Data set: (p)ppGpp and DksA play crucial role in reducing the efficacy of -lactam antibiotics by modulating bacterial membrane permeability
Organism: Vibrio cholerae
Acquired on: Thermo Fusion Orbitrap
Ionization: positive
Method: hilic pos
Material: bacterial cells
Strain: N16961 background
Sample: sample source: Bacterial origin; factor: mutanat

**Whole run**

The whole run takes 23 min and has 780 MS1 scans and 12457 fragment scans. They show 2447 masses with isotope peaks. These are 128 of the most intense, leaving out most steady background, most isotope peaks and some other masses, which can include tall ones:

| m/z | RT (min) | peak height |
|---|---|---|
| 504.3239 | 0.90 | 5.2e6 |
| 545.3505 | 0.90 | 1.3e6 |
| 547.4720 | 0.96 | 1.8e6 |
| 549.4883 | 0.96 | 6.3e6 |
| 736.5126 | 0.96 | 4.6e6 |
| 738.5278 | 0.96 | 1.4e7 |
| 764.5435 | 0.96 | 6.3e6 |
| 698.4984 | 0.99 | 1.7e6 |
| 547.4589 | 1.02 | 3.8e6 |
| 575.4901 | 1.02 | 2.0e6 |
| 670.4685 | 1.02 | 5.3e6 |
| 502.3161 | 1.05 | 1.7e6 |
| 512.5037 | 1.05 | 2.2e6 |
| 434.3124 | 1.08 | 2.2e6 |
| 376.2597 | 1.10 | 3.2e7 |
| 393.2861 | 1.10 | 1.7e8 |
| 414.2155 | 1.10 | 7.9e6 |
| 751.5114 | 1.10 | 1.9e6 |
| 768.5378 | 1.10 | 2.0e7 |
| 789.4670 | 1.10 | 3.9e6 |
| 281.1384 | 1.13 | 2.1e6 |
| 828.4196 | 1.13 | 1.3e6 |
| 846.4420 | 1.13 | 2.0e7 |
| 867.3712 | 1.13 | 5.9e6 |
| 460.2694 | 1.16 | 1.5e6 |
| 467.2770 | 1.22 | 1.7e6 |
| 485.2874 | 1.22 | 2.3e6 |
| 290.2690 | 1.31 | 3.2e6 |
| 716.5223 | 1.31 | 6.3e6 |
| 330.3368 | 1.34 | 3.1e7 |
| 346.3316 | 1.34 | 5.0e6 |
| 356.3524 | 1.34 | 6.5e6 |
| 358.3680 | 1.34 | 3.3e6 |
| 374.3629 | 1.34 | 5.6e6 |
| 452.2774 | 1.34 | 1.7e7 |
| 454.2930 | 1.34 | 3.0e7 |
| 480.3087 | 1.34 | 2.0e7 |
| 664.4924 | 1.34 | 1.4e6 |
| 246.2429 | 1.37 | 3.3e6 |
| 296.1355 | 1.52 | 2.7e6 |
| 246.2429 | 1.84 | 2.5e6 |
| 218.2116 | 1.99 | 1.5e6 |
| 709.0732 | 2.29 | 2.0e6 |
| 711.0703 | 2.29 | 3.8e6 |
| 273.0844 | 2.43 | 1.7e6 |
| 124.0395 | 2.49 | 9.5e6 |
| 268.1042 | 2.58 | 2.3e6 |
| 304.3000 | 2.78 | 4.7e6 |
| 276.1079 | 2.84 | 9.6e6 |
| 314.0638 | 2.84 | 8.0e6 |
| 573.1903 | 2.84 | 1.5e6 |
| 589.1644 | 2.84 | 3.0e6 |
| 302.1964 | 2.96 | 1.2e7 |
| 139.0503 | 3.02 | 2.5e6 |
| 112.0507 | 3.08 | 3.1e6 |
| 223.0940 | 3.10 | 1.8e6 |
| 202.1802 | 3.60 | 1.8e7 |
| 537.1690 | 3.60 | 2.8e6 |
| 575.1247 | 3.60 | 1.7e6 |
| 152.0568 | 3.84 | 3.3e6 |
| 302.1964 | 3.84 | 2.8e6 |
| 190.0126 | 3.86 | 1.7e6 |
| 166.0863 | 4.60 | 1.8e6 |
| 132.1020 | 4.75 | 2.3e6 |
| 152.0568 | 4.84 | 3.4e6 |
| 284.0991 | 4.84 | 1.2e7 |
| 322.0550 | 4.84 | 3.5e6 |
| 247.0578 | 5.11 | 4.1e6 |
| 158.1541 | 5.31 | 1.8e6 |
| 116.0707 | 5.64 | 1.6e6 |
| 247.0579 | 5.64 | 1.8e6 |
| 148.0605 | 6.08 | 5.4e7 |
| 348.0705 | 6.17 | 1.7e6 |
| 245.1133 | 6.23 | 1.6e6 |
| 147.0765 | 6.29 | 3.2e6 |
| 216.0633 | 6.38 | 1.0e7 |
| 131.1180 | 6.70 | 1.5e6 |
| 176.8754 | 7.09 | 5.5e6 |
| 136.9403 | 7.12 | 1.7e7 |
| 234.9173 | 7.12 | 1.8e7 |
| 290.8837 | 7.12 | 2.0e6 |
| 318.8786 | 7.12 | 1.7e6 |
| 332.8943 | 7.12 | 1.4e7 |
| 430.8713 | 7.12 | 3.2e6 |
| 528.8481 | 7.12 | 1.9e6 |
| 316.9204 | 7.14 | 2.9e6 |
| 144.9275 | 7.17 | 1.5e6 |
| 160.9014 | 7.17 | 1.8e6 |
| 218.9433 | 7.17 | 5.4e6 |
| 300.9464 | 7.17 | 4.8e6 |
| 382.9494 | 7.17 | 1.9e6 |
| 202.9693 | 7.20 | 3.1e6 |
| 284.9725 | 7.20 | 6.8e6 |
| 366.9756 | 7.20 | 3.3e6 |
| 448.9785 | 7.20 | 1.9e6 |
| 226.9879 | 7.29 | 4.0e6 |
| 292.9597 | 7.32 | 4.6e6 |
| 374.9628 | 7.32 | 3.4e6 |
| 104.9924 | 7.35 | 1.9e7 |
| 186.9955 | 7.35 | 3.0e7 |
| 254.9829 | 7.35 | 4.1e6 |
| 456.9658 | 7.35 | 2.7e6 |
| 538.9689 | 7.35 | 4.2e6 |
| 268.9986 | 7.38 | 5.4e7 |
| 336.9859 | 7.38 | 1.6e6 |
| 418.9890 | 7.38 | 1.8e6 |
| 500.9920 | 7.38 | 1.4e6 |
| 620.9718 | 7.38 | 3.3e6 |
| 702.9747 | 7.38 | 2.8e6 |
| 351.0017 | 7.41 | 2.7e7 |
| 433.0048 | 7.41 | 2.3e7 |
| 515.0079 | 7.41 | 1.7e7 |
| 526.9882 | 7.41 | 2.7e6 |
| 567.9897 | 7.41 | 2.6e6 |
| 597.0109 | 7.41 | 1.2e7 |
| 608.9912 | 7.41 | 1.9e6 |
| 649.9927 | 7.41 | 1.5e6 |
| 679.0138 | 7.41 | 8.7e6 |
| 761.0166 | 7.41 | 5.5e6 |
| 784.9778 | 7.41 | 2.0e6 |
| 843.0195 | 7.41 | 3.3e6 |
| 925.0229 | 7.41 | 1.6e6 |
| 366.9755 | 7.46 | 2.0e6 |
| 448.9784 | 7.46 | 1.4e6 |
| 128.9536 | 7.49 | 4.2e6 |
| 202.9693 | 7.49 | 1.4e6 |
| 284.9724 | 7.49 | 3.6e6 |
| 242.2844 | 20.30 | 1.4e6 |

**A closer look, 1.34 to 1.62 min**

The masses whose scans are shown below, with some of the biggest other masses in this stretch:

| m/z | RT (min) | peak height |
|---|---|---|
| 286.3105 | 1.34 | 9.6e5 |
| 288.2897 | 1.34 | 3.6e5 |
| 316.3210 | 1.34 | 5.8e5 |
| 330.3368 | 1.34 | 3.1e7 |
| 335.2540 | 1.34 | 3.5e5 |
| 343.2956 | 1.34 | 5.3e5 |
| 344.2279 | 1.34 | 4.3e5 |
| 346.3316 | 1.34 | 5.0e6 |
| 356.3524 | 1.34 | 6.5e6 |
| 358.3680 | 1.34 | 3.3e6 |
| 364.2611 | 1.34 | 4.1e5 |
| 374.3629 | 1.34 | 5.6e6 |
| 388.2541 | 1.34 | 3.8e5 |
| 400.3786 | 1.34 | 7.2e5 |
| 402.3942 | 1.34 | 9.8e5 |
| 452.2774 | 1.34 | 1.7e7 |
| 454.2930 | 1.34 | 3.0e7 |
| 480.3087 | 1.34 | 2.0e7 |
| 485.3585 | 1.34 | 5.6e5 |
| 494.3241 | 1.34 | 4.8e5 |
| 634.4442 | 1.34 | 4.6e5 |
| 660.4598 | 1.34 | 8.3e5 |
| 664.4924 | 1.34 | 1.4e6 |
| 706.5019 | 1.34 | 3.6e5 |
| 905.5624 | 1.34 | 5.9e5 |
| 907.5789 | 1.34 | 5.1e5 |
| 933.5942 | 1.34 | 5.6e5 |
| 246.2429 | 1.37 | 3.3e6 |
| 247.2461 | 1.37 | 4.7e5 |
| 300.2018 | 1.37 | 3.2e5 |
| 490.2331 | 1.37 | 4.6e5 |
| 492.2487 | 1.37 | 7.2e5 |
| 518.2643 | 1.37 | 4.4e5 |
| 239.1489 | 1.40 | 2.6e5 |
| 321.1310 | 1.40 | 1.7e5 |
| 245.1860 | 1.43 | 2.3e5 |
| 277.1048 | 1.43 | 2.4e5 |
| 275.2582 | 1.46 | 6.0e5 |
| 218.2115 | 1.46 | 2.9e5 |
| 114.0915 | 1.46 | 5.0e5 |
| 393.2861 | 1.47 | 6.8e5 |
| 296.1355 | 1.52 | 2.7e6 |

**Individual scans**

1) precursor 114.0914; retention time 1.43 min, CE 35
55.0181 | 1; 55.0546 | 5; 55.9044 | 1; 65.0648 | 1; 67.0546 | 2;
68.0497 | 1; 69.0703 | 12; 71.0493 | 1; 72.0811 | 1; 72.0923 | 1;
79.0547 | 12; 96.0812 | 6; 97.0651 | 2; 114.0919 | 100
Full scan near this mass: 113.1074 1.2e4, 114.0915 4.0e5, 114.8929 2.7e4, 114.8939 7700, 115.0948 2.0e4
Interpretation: The ion is C6H12NO+.
Annotated peaks: m/z 55.0181 C3H3O+ loss of C3H9N; m/z 55.0546 C4H7+ loss of C2H5NO; m/z 67.0546 C5H7+ loss of CH5NO; m/z 68.0497 C4H6N+ loss of C2H6O; m/z 69.0703 C5H9+ loss of CH3NO; m/z 71.0493 C4H7O+ loss of C2H5N; m/z 72.0811 C4H10N+ loss of C2H2O; m/z 79.0547 C6H7+ loss of H2O + NH3; m/z 96.0812 C6H10N+ loss of H2O; m/z 97.0651 C6H9O+ loss of NH3; m/z 114.0919 C6H12NO+ (precursor)

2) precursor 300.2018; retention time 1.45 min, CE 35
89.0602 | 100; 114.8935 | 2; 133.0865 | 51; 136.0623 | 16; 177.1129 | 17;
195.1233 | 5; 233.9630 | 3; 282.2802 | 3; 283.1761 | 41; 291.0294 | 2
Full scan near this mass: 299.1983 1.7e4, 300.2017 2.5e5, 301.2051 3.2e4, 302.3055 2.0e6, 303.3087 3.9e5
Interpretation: Best structure, with high confidence: Hexaethylene glycol, OCCOCCOCCOCCOCCOCCO (C12H26O7, [M+NH4]+). Likely class: Organooxygen compounds.
Annotated peaks: m/z 89.0602 C4H9O2+; m/z 133.0865 C6H13O3+; m/z 195.1233 C8H19O5+; m/z 283.1761 C12H27O7+ loss of NH3
Possible structures for C12H26O7 [M+NH4]+ (probability): Hexaethylene glycol, OCCOCCOCCOCCOCCOCCO, p=0.93; other, p=0.07

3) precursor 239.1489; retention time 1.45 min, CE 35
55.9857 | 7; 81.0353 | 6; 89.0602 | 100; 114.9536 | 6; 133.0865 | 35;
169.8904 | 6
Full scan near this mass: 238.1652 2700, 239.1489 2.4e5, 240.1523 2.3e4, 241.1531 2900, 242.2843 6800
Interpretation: [M+H]+ of C10H22O6, probably pentaethylene glycol, OCCOCCOCCOCCOCCO.
Annotated peaks: m/z 89.0602 C4H9O2+; m/z 133.0865 C6H13O3+
Possible structures for C10H22O6 [M+H]+ (probability): pentaethylene glycol, OCCOCCOCCOCCOCCO, p=0.76; other, p=0.24

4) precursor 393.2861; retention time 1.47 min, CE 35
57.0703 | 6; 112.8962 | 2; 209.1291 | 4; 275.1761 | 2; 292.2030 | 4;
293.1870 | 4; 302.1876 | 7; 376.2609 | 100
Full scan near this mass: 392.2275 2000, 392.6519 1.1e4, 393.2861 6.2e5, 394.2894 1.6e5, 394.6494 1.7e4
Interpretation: Tentatively CC(C)(C)C(=O)Nc1cc(NC(=O)C(C)(C)C)cc(NC(=O)C(C)(C)C)c1 (C21H33N3O3, [M+NH4]+). Likely class: Benzene and substituted derivatives.
Annotated peaks: m/z 57.0703 C4H9+; m/z 209.1291 C11H17N2O2+; m/z 376.2609 C21H34N3O3+ loss of NH3
Possible structures for C21H33N3O3 [M+NH4]+ (probability): CC(C)(C)C(=O)Nc1cc(NC(=O)C(C)(C)C)cc(NC(=O)C(C)(C)C)c1, p=0.66; N-[3,5-bis(2-methylbutanoylamino)phenyl]-2-methylbutanamide, CCC(C)C(=O)Nc1cc(NC(=O)C(C)CC)cc(NC(=O)C(C)CC)c1, p=0.05; other, p=0.29

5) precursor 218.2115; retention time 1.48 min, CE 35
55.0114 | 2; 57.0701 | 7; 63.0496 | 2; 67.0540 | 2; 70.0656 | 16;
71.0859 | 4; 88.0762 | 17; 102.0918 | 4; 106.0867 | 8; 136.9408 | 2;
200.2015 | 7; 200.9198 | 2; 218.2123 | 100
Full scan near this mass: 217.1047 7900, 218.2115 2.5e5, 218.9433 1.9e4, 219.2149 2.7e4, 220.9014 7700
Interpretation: Tentatively 2-[2-hydroxyethyl(octyl)amino]ethanol, CCCCCCCCN(CCO)CCO (C12H27NO2, [M+H]+). Likely class: Organonitrogen compounds.
Annotated peaks: m/z 57.0701 C4H9+; m/z 67.0540 C5H7+; m/z 70.0656 C4H8N+; m/z 71.0859 C5H11+; m/z 88.0762 C4H10NO+; m/z 102.0918 C5H12NO+; m/z 106.0867 C4H12NO2+; m/z 200.2015 C12H26NO+ loss of H2O; m/z 218.2123 C12H28NO2+ (precursor)
Possible structures (probability): 2-[2-hydroxyethyl(octyl)amino]ethanol, CCCCCCCCN(CCO)CCO as [M+H]+, p=0.59; Dodecanoic acid, CCCCCCCCCCCC(=O)O as [M+NH4]+, p=0.07; other, p=0.34

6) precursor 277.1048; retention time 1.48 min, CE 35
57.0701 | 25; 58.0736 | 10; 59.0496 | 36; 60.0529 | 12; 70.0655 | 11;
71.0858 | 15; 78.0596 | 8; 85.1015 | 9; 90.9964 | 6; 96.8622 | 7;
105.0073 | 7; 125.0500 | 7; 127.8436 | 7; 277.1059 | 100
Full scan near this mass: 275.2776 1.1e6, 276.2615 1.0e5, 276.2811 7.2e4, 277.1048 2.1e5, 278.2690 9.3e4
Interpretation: Appears at about the same time as scan 3, and together they fit one molecule, C10H22O6, as [M+H]+ there and [M+K]+ here. From this scan alone: Formula: undetermined. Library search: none.

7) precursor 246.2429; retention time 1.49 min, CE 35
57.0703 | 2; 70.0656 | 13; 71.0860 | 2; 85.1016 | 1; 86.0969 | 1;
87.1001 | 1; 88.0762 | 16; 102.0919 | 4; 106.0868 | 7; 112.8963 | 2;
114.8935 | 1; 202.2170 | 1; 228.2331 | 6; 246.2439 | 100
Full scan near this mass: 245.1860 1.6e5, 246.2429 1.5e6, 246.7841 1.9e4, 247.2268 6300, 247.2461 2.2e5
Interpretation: The ion is C14H32NO2+.
Annotated peaks: m/z 57.0703 C4H9+; m/z 71.0860 C5H11+; m/z 85.1016 C6H13+; m/z 202.2170 C12H28NO+ loss of C2H4O; m/z 228.2331 C14H30NO+ loss of H2O; m/z 246.2439 C14H32NO2+ (precursor)

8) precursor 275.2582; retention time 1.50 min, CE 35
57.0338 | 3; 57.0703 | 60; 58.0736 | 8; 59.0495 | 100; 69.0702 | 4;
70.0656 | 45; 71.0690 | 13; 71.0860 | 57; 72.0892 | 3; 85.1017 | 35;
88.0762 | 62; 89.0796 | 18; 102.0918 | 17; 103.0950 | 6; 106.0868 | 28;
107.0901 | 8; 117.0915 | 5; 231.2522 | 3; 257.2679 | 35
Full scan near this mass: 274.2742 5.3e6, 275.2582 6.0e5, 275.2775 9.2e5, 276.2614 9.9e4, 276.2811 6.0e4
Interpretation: Formula: undetermined. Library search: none. The spectrum may be mixed.

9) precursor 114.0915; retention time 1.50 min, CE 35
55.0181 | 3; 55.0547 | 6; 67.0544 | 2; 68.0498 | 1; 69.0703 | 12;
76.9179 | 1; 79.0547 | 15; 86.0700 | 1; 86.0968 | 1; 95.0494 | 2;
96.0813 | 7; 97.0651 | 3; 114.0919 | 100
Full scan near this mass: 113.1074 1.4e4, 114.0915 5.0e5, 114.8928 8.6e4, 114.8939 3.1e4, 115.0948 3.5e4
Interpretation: The ion is C6H12NO+.
Annotated peaks: m/z 55.0181 C3H3O+ loss of C3H9N; m/z 55.0547 C4H7+ loss of C2H5NO; m/z 67.0544 C5H7+ loss of CH5NO; m/z 68.0498 C4H6N+ loss of C2H6O; m/z 69.0703 C5H9+ loss of CH3NO; m/z 79.0547 C6H7+ loss of H2O + NH3; m/z 86.0968 C5H12N+ loss of CO; m/z 96.0813 C6H10N+ loss of H2O; m/z 97.0651 C6H9O+ loss of NH3; m/z 114.0919 C6H12NO+ (precursor)

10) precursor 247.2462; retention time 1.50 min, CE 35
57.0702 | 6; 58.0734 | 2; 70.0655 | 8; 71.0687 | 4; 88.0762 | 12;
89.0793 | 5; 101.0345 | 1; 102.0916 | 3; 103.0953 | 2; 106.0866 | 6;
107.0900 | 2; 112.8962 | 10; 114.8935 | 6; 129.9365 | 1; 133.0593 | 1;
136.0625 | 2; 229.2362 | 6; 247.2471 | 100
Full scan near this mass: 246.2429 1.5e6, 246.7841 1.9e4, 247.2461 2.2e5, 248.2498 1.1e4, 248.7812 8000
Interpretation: The ion is C14H32NO2+. What was isolated is the M+1 isotope of that ion.

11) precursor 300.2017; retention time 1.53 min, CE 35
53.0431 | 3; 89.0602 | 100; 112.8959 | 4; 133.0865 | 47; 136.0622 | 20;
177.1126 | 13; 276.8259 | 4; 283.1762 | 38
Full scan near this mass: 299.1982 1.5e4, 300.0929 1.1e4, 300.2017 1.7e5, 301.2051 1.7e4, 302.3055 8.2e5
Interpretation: Best structure, with high confidence: Hexaethylene glycol, OCCOCCOCCOCCOCCOCCO (C12H26O7, [M+NH4]+). Likely class: Organooxygen compounds.
Annotated peaks: m/z 89.0602 C4H9O2+; m/z 133.0865 C6H13O3+; m/z 283.1762 C12H27O7+ loss of NH3
Possible structures for C12H26O7 [M+NH4]+ (probability): Hexaethylene glycol, OCCOCCOCCOCCOCCOCCO, p=0.93; other, p=0.07

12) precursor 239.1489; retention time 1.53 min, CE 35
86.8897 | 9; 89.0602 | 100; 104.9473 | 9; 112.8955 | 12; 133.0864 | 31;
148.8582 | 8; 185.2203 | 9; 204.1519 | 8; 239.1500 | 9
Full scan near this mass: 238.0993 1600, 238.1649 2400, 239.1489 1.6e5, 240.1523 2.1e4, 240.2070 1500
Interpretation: [M+H]+ of C10H22O6, probably pentaethylene glycol, OCCOCCOCCOCCOCCO.
Annotated peaks: m/z 89.0602 C4H9O2+; m/z 133.0864 C6H13O3+; m/z 239.1500 C10H23O6+ (precursor)
Possible structures for C10H22O6 [M+H]+ (probability): pentaethylene glycol, OCCOCCOCCOCCOCCO, p=0.72; other, p=0.28

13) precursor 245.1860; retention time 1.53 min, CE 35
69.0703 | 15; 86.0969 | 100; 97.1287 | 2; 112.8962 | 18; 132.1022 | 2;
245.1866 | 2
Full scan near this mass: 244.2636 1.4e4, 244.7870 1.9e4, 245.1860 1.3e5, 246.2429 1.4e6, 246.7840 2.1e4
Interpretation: Ion C12H25N2O3+, likely [M+H]+ of C12H24N2O3; structure open. Likely class: Carboxylic acids and derivatives.
Annotated peaks: m/z 69.0703 C5H9+; m/z 86.0969 C5H12N+; m/z 245.1866 C12H25N2O3+ (precursor)
Possible structures for C12H24N2O3 [M+H]+ (probability): Isoleucylisoleucine, CCC(C)C(N)C(=O)NC(C(=O)O)C(C)CC, p=0.06; Leucylleucine, CC(C)CC(N)C(=O)NC(CC(C)C)C(=O)O, p=0.05; H-Leu-Ile-OH, CCC(C)C(NC(=O)C(N)CC(C)C)C(=O)O, p=0.05; H-Ile-Leu-OH, CCC(C)C(N)C(=O)NC(CC(C)C)C(=O)O, p=0.04; other, p=0.80

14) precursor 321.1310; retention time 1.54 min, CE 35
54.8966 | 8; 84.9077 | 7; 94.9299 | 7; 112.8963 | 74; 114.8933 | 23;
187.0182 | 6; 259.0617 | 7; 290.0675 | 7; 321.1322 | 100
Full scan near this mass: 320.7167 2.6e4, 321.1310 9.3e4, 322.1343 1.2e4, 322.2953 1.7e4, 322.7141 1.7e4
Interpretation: Appears at about the same time as scan 2, and the two masses fit one molecule, C12H26O7, as [M+NH4]+ there and [M+K]+ here. That would make the ion C12H26KO7+.

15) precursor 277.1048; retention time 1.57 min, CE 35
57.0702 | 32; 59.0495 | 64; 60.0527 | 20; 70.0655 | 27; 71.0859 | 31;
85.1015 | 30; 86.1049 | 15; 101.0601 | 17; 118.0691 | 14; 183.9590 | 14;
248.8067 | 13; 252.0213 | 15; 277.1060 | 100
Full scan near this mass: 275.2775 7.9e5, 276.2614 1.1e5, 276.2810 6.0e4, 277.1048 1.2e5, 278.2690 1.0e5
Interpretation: Comes out with scan 3, and the two masses fit one molecule, C10H22O6, as [M+H]+ there and [M+K]+ here. From this scan alone: Candidate ion formulas, none certain: C11H21N2O2S2+ 0.15. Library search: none.

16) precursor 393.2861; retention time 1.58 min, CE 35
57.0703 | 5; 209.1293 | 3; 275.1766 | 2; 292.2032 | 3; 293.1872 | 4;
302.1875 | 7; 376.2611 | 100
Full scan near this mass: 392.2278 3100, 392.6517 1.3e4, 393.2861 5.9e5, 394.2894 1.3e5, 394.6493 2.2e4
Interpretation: Tentatively CC(C)(C)C(=O)Nc1cc(NC(=O)C(C)(C)C)cc(NC(=O)C(C)(C)C)c1 (C21H33N3O3, [M+NH4]+). Likely class: Benzene and substituted derivatives.
Annotated peaks: m/z 57.0703 C4H9+; m/z 376.2611 C21H34N3O3+ loss of NH3
Possible structures for C21H33N3O3 [M+NH4]+ (probability): CC(C)(C)C(=O)Nc1cc(NC(=O)C(C)(C)C)cc(NC(=O)C(C)(C)C)c1, p=0.66; N-[3,5-bis(2-methylbutanoylamino)phenyl]-2-methylbutanamide, CCC(C)C(=O)Nc1cc(NC(=O)C(C)CC)cc(NC(=O)C(C)CC)c1, p=0.05; other, p=0.29

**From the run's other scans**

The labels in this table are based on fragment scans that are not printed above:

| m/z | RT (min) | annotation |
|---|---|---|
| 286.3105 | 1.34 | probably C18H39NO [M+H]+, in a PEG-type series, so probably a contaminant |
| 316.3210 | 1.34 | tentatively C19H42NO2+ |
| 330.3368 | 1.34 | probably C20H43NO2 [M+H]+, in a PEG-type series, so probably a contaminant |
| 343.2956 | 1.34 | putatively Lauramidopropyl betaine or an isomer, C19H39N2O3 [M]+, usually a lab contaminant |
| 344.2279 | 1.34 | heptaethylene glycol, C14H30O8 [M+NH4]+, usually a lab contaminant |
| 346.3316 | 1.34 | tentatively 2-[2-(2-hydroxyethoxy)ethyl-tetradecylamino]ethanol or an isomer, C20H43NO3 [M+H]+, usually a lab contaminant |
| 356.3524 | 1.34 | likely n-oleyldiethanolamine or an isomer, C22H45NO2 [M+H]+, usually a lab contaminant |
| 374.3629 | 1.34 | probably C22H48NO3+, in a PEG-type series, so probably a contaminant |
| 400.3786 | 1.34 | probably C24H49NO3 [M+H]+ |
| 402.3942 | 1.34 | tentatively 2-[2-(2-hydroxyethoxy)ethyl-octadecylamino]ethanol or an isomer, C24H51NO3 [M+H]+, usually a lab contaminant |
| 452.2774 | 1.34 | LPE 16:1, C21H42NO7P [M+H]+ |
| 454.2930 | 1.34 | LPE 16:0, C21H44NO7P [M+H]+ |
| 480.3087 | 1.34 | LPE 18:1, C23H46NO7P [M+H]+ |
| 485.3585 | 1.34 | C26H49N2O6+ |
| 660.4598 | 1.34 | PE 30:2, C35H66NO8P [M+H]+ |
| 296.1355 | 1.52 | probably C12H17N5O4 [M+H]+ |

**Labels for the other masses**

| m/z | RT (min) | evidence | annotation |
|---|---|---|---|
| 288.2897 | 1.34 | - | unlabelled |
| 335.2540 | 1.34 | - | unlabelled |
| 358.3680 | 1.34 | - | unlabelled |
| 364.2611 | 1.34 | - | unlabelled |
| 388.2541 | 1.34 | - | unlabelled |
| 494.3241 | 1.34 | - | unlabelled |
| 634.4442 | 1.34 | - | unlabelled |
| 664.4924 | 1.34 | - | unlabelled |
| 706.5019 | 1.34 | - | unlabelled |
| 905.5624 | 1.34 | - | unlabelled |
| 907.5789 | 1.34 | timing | probably [2M+H]+ of the molecule that gives 454.2930 (LPE 16:0) |
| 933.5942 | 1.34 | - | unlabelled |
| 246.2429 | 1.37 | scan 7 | C14H32NO2+ |
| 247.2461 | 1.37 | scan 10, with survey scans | probably an isotope peak of 246.2429 |
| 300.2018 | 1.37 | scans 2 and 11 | Hexaethylene glycol, C12H26O7 [M+NH4]+, usually a lab contaminant |
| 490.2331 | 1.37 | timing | probably [M+K]+ of the molecule that gives 452.2774 (LPE 16:1) |
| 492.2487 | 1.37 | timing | probably [M+K]+ of the molecule that gives 454.2930 (LPE 16:0) |
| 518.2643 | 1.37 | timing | probably [M+K]+ of the molecule that gives 480.3087 (LPE 18:1) |
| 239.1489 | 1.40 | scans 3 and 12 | likely pentaethylene glycol, C10H22O6 [M+H]+, usually a lab contaminant |
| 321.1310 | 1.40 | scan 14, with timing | probably [M+K]+ of the molecule that gives 300.2018 (Hexaethylene glycol), usually a lab contaminant |
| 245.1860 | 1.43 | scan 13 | probably C12H24N2O3 [M+H]+ |
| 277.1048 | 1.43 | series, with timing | probably [M+K]+ of the molecule that gives 239.1489 (likely pentaethylene glycol), usually a lab contaminant |
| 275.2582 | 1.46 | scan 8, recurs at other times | unlabelled (perhaps background, or a peak's tail) |
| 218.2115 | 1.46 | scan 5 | tentatively 2-[2-hydroxyethyl(octyl)amino]ethanol, C12H27NO2 [M+H]+, usually a lab contaminant |
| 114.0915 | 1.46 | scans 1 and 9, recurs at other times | C6H12NO+ (perhaps background, or a peak's tail) |
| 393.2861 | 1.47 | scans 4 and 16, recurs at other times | tentatively CC(C)(C)C(=O)Nc1cc(NC(=O)C(C)(C)C)cc(NC(=O)C(C)(C)C)c1, C21H33N3O3 [M+NH4]+, usually a lab contaminant (perhaps background, or a peak's tail) |

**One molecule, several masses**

- At 1.34 min, 3 masses probably come from one molecule, LPE 16:0 (C21H44NO7P): 454.2930 [M+H]+, 492.2487 [M+K]+ and 907.5789 [2M+H]+.
- At 1.34 min, 2 masses probably come from one molecule, LPE 18:1 (C23H46NO7P): 480.3087 [M+H]+ and 518.2643 [M+K]+.
- At 1.34 min, 2 masses probably come from one molecule, LPE 16:1 (C21H42NO7P): 452.2774 [M+H]+ and 490.2331 [M+K]+.
- At 1.37 min, 2 masses probably come from one molecule, Hexaethylene glycol (C12H26O7), usually a lab contaminant: 300.2018 [M+NH4]+ and 321.1310 [M+K]+.
- At 1.40 min, 2 masses probably come from one molecule, likely pentaethylene glycol (C10H22O6), usually a lab contaminant: 239.1489 [M+H]+ and 277.1048 [M+K]+.